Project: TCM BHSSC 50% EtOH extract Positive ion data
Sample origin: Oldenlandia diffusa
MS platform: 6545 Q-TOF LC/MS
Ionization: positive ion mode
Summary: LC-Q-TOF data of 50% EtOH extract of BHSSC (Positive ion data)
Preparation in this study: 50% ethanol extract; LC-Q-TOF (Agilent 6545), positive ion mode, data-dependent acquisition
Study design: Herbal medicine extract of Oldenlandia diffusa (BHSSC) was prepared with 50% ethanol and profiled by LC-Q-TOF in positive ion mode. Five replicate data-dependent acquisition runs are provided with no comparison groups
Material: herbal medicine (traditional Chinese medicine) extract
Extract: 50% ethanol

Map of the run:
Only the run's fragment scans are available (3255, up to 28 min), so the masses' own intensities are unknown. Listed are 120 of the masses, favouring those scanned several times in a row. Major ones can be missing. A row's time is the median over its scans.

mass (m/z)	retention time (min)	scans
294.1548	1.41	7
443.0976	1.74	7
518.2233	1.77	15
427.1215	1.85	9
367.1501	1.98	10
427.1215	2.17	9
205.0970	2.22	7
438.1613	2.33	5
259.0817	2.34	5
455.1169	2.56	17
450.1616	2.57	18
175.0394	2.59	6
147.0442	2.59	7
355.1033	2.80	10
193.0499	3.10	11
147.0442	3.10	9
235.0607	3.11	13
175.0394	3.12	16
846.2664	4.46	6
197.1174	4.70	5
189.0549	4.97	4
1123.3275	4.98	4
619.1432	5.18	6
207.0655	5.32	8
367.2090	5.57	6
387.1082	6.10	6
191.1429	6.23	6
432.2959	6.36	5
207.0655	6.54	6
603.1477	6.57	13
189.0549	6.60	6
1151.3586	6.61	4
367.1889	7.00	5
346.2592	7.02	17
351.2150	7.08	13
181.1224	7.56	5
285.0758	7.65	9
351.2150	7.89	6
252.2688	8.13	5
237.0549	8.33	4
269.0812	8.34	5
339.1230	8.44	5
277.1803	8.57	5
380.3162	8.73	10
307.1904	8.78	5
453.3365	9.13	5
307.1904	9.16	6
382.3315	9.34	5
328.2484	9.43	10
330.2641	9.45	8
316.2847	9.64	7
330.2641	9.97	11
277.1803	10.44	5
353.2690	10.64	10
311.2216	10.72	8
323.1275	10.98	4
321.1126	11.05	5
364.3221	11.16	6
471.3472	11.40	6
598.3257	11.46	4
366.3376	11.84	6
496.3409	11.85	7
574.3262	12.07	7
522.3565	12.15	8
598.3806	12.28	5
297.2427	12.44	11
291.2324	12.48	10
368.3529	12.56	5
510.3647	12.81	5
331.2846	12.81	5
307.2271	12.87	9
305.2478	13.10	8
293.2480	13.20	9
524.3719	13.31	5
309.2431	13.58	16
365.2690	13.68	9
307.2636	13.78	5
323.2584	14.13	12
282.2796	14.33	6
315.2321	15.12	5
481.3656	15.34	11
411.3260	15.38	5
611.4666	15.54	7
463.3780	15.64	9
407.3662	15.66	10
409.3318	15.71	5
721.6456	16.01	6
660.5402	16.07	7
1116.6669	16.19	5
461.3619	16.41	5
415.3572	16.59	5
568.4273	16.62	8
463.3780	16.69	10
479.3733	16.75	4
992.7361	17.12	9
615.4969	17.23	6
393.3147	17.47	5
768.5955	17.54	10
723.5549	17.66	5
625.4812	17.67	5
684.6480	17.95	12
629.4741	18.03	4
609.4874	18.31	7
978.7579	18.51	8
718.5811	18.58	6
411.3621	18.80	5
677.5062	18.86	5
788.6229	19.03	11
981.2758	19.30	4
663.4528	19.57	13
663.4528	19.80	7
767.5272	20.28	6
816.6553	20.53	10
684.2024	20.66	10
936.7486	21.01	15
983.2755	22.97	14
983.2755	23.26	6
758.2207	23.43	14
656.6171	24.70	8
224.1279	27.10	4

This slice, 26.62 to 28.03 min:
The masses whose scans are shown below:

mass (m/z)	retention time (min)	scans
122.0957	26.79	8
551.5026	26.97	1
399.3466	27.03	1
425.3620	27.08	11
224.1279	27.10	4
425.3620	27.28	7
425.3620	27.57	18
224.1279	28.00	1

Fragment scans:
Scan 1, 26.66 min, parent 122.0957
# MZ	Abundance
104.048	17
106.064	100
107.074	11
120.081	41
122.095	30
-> Tentatively N,N-Dimethylaniline, CN(C)c1ccccc1 (C8H11N, [M+H]+). Likely class: Pyridines and derivatives.
Ranked candidates for C8H11N [M+H]+:
- 57% N,N-Dimethylaniline, CN(C)c1ccccc1
- 5% 2,4,6-Trimethylpyridine, Cc1cc(C)nc(C)c1
- 38% other

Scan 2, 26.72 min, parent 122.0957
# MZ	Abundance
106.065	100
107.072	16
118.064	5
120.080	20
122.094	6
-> Tentatively N,N-Dimethylaniline, CN(C)c1ccccc1 (C8H11N, [M+H]+). Likely class: Pyridines and derivatives.
Ranked candidates for C8H11N [M+H]+:
- 58% N,N-Dimethylaniline, CN(C)c1ccccc1
- 5% 2,4,6-Trimethylpyridine, Cc1cc(C)nc(C)c1
- 37% other

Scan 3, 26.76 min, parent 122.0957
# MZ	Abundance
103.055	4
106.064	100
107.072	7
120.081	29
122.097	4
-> Tentatively N,N-Dimethylaniline, CN(C)c1ccccc1 (C8H11N, [M+H]+). Likely class: Pyridines and derivatives.
Ranked candidates for C8H11N [M+H]+:
- 57% N,N-Dimethylaniline, CN(C)c1ccccc1
- 5% 2,4,6-Trimethylpyridine, Cc1cc(C)nc(C)c1
- 38% other

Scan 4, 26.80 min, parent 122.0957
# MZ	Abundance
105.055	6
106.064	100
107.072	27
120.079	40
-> Tentatively N,N-Dimethylaniline, CN(C)c1ccccc1 (C8H11N, [M+H]+). Likely class: Pyridines and derivatives.
Ranked candidates for C8H11N [M+H]+:
- 58% N,N-Dimethylaniline, CN(C)c1ccccc1
- 5% 2,4,6-Trimethylpyridine, Cc1cc(C)nc(C)c1
- 37% other

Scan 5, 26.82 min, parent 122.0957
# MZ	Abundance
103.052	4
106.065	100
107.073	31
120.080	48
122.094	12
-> Tentatively N,N-Dimethylaniline, CN(C)c1ccccc1 (C8H11N, [M+H]+). Likely class: Pyridines and derivatives.
Ranked candidates for C8H11N [M+H]+:
- 58% N,N-Dimethylaniline, CN(C)c1ccccc1
- 5% 2,4,6-Trimethylpyridine, Cc1cc(C)nc(C)c1
- 37% other

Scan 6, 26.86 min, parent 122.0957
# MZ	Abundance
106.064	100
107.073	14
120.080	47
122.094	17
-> Tentatively N,N-Dimethylaniline, CN(C)c1ccccc1 (C8H11N, [M+H]+). Likely class: Pyridines and derivatives.
Ranked candidates for C8H11N [M+H]+:
- 58% N,N-Dimethylaniline, CN(C)c1ccccc1
- 5% 2,4,6-Trimethylpyridine, Cc1cc(C)nc(C)c1
- 37% other

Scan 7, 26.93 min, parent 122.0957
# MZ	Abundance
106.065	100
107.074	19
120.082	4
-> Tentatively N,N-Dimethylaniline, CN(C)c1ccccc1 (C8H11N, [M+H]+). Likely class: Pyridines and derivatives.
Ranked candidates for C8H11N [M+H]+:
- 58% N,N-Dimethylaniline, CN(C)c1ccccc1
- 5% 2,4,6-Trimethylpyridine, Cc1cc(C)nc(C)c1
- 37% other

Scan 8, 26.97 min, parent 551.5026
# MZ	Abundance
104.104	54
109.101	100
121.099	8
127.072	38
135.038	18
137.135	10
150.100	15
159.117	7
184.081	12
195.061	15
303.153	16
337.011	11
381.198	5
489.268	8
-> Fragments: 159.117 C12H15+, 109.101 C8H13+. Tentative composition C35H67O4+. Some main peaks are unassigned, so the spectrum may be mixed.

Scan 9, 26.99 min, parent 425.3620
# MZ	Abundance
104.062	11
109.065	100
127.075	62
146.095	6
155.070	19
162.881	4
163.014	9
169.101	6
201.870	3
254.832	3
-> Likely DINCH, CC(C)CCCCCCOC(=O)C1CCCCC1C(=O)OCCCCCCC(C)C or a close isomer (C26H48O4, [M+H]+). Likely class: Fatty Acyls.
Ranked candidates for C26H48O4 [M+H]+:
- 38% DINCH, CC(C)CCCCCCOC(=O)C1CCCCC1C(=O)OCCCCCCC(C)C
- 3% bis(2,6-dimethylheptyl) cyclohexane-1,2-dicarboxylate, CC(C)CCCC(C)COC(=O)C1CCCCC1C(=O)OCC(C)CCCC(C)C
- 59% other

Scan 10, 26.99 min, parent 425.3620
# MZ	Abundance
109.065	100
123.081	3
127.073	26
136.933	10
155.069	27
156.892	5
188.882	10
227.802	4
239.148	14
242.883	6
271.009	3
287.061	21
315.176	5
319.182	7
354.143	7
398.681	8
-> Tentative formulas, best first: C26H49O4+, score 0.12. Fragments with one fitting formula: 109.065 C7H9O+.

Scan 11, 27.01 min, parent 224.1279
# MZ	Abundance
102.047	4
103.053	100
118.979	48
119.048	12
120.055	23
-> Tentative composition C12H18NO3+.

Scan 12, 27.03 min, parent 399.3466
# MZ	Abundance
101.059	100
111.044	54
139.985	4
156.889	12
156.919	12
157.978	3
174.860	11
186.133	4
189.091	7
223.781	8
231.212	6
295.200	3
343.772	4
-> Fragment formulas: 111.044 C6H7O2+, 101.059 C5H9O2+. Tentative composition C24H47O4+. Likely class: Fatty Acyls.
Ranked candidates for C24H46O4 [M+H]+:
- 25% bis(7-methyloctyl) hexanedioate, CC(C)CCCCCCOC(=O)CCCCC(=O)OCCCCCCC(C)C
- 9% 6-octadecoxy-6-oxohexanoic acid, CCCCCCCCCCCCCCCCCCOC(=O)CCCCC(=O)O
- 6% dinonyl hexanedioate, CCCCCCCCCOC(=O)CCCCC(=O)OCCCCCCCCC
- 4% 6-(16-methylheptadecoxy)-6-oxohexanoic acid, CC(C)CCCCCCCCCCCCCCCOC(=O)CCCCC(=O)O
- 3% 1-O-decyl 6-O-(6-methylheptyl) hexanedioate, CCCCCCCCCCOC(=O)CCCCC(=O)OCCCCCC(C)C
- 53% other

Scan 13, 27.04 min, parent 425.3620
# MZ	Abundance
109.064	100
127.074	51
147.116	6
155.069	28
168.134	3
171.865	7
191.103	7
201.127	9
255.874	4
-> Fragment formulas: 127.074 C7H11O2+, 109.064 C7H9O+. Likely DINCH, CC(C)CCCCCCOC(=O)C1CCCCC1C(=O)OCCCCCCC(C)C or a close isomer (C26H48O4, [M+H]+). Likely class: Fatty Acyls.
Ranked candidates for C26H48O4 [M+H]+:
- 38% DINCH, CC(C)CCCCCCOC(=O)C1CCCCC1C(=O)OCCCCCCC(C)C
- 3% bis(2,6-dimethylheptyl) cyclohexane-1,2-dicarboxylate, CC(C)CCCC(C)COC(=O)C1CCCCC1C(=O)OCC(C)CCCC(C)C
- 59% other

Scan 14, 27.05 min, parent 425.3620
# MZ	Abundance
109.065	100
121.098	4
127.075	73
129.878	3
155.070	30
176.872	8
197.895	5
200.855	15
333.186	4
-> Likely DINCH, CC(C)CCCCCCOC(=O)C1CCCCC1C(=O)OCCCCCCC(C)C or a close isomer (C26H48O4, [M+H]+). Likely class: Fatty Acyls.
Ranked candidates for C26H48O4 [M+H]+:
- 38% DINCH, CC(C)CCCCCCOC(=O)C1CCCCC1C(=O)OCCCCCCC(C)C
- 3% bis(2,6-dimethylheptyl) cyclohexane-1,2-dicarboxylate, CC(C)CCCC(C)COC(=O)C1CCCCC1C(=O)OCC(C)CCCC(C)C
- 59% other

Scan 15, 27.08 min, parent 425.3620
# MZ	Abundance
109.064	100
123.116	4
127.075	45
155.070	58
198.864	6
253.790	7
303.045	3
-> Assigned ions: 155.070 C8H11O3+, 127.075 C7H11O2+, 109.064 C7H9O+. Likely DINCH, CC(C)CCCCCCOC(=O)C1CCCCC1C(=O)OCCCCCCC(C)C or a close isomer (C26H48O4, [M+H]+). Likely class: Fatty Acyls.
Ranked candidates for C26H48O4 [M+H]+:
- 38% DINCH, CC(C)CCCCCCOC(=O)C1CCCCC1C(=O)OCCCCCCC(C)C
- 3% bis(2,6-dimethylheptyl) cyclohexane-1,2-dicarboxylate, CC(C)CCCC(C)COC(=O)C1CCCCC1C(=O)OCC(C)CCCC(C)C
- 59% other

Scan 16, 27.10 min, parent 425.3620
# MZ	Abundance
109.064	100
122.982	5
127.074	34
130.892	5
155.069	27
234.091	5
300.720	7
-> Fragment formulas: 155.069 C8H11O3+, 127.074 C7H11O2+, 109.064 C7H9O+. Likely DINCH, CC(C)CCCCCCOC(=O)C1CCCCC1C(=O)OCCCCCCC(C)C or a close isomer (C26H48O4, [M+H]+). Likely class: Fatty Acyls.
Ranked candidates for C26H48O4 [M+H]+:
- 38% DINCH, CC(C)CCCCCCOC(=O)C1CCCCC1C(=O)OCCCCCCC(C)C
- 3% bis(2,6-dimethylheptyl) cyclohexane-1,2-dicarboxylate, CC(C)CCCC(C)COC(=O)C1CCCCC1C(=O)OCC(C)CCCC(C)C
- 59% other

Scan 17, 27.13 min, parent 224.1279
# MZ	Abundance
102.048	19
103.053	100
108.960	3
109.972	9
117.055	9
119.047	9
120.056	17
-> Tentative formulas, best first: C12H18NO3+, score 0.46. Fragments with one fitting formula: 103.053 C8H7+.

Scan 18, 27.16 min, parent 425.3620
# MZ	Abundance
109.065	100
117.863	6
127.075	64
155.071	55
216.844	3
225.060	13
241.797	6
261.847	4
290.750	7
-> Likely DINCH, CC(C)CCCCCCOC(=O)C1CCCCC1C(=O)OCCCCCCC(C)C or a close isomer (C26H48O4, [M+H]+). Likely class: Fatty Acyls.
Ranked candidates for C26H48O4 [M+H]+:
- 38% DINCH, CC(C)CCCCCCOC(=O)C1CCCCC1C(=O)OCCCCCCC(C)C
- 3% bis(2,6-dimethylheptyl) cyclohexane-1,2-dicarboxylate, CC(C)CCCC(C)COC(=O)C1CCCCC1C(=O)OCC(C)CCCC(C)C
- 59% other

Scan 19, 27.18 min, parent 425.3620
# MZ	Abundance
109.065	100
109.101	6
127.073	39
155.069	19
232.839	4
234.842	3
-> Fragments with one fitting formula: 109.101 C8H13+, 109.065 C7H9O+.

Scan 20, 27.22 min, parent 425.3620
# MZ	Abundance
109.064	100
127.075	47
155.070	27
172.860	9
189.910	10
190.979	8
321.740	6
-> Likely DINCH, CC(C)CCCCCCOC(=O)C1CCCCC1C(=O)OCCCCCCC(C)C or a close isomer (C26H48O4, [M+H]+). Likely class: Fatty Acyls.
Ranked candidates for C26H48O4 [M+H]+:
- 38% DINCH, CC(C)CCCCCCOC(=O)C1CCCCC1C(=O)OCCCCCCC(C)C
- 3% bis(2,6-dimethylheptyl) cyclohexane-1,2-dicarboxylate, CC(C)CCCC(C)COC(=O)C1CCCCC1C(=O)OCC(C)CCCC(C)C
- 59% other

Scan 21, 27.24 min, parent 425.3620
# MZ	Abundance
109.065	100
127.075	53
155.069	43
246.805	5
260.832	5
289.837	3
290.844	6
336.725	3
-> Likely DINCH, CC(C)CCCCCCOC(=O)C1CCCCC1C(=O)OCCCCCCC(C)C or a close isomer (C26H48O4, [M+H]+). Likely class: Fatty Acyls.
Ranked candidates for C26H48O4 [M+H]+:
- 38% DINCH, CC(C)CCCCCCOC(=O)C1CCCCC1C(=O)OCCCCCCC(C)C
- 3% bis(2,6-dimethylheptyl) cyclohexane-1,2-dicarboxylate, CC(C)CCCC(C)COC(=O)C1CCCCC1C(=O)OCC(C)CCCC(C)C
- 59% other

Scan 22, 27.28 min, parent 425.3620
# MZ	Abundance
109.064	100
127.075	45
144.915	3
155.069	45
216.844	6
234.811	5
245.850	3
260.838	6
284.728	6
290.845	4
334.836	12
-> Likely DINCH, CC(C)CCCCCCOC(=O)C1CCCCC1C(=O)OCCCCCCC(C)C or a close isomer (C26H48O4, [M+H]+). Likely class: Fatty Acyls.
Ranked candidates for C26H48O4 [M+H]+:
- 38% DINCH, CC(C)CCCCCCOC(=O)C1CCCCC1C(=O)OCCCCCCC(C)C
- 3% bis(2,6-dimethylheptyl) cyclohexane-1,2-dicarboxylate, CC(C)CCCC(C)COC(=O)C1CCCCC1C(=O)OCC(C)CCCC(C)C
- 59% other

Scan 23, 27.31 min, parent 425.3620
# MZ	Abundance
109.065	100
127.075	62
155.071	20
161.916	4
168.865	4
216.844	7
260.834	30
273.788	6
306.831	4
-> Fragments with one fitting formula: 127.075 C7H11O2+, 109.065 C7H9O+.

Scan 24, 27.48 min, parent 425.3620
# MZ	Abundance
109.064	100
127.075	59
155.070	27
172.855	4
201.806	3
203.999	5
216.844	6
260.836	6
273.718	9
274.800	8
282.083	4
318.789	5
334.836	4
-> Tentative formulas, best first: C26H49O4+, score 0.62. The first would be C26H48O4 as [M+H]+. Fragments with one fitting formula: 155.070 C8H11O3+.

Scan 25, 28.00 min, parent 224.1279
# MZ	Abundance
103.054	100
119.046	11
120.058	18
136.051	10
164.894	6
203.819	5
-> Tentative formulas, best first: C12H18NO3+, score 0.47. Fragments with one fitting formula: 103.054 C8H7+.

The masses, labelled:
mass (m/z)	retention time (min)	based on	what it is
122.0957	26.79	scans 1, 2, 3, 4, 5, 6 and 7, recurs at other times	tentatively N,N-Dimethylaniline, C8H11N [M+H]+, usually a lab contaminant (perhaps background, or a peak's tail)
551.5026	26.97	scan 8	tentatively C35H67O4+ (the spectrum may be mixed)
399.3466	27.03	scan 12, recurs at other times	tentatively C24H47O4+ (perhaps background, or a peak's tail)
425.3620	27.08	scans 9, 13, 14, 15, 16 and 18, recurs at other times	likely DINCH or an isomer, C26H48O4 [M+H]+, usually a lab contaminant (perhaps background, or a peak's tail)
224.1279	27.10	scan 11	tentatively C12H18NO3+
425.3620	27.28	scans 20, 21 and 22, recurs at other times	likely DINCH or an isomer, C26H48O4 [M+H]+, usually a lab contaminant (perhaps background, or a peak's tail)
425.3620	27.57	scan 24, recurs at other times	unlabelled (perhaps background, or a peak's tail)
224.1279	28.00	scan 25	unlabelled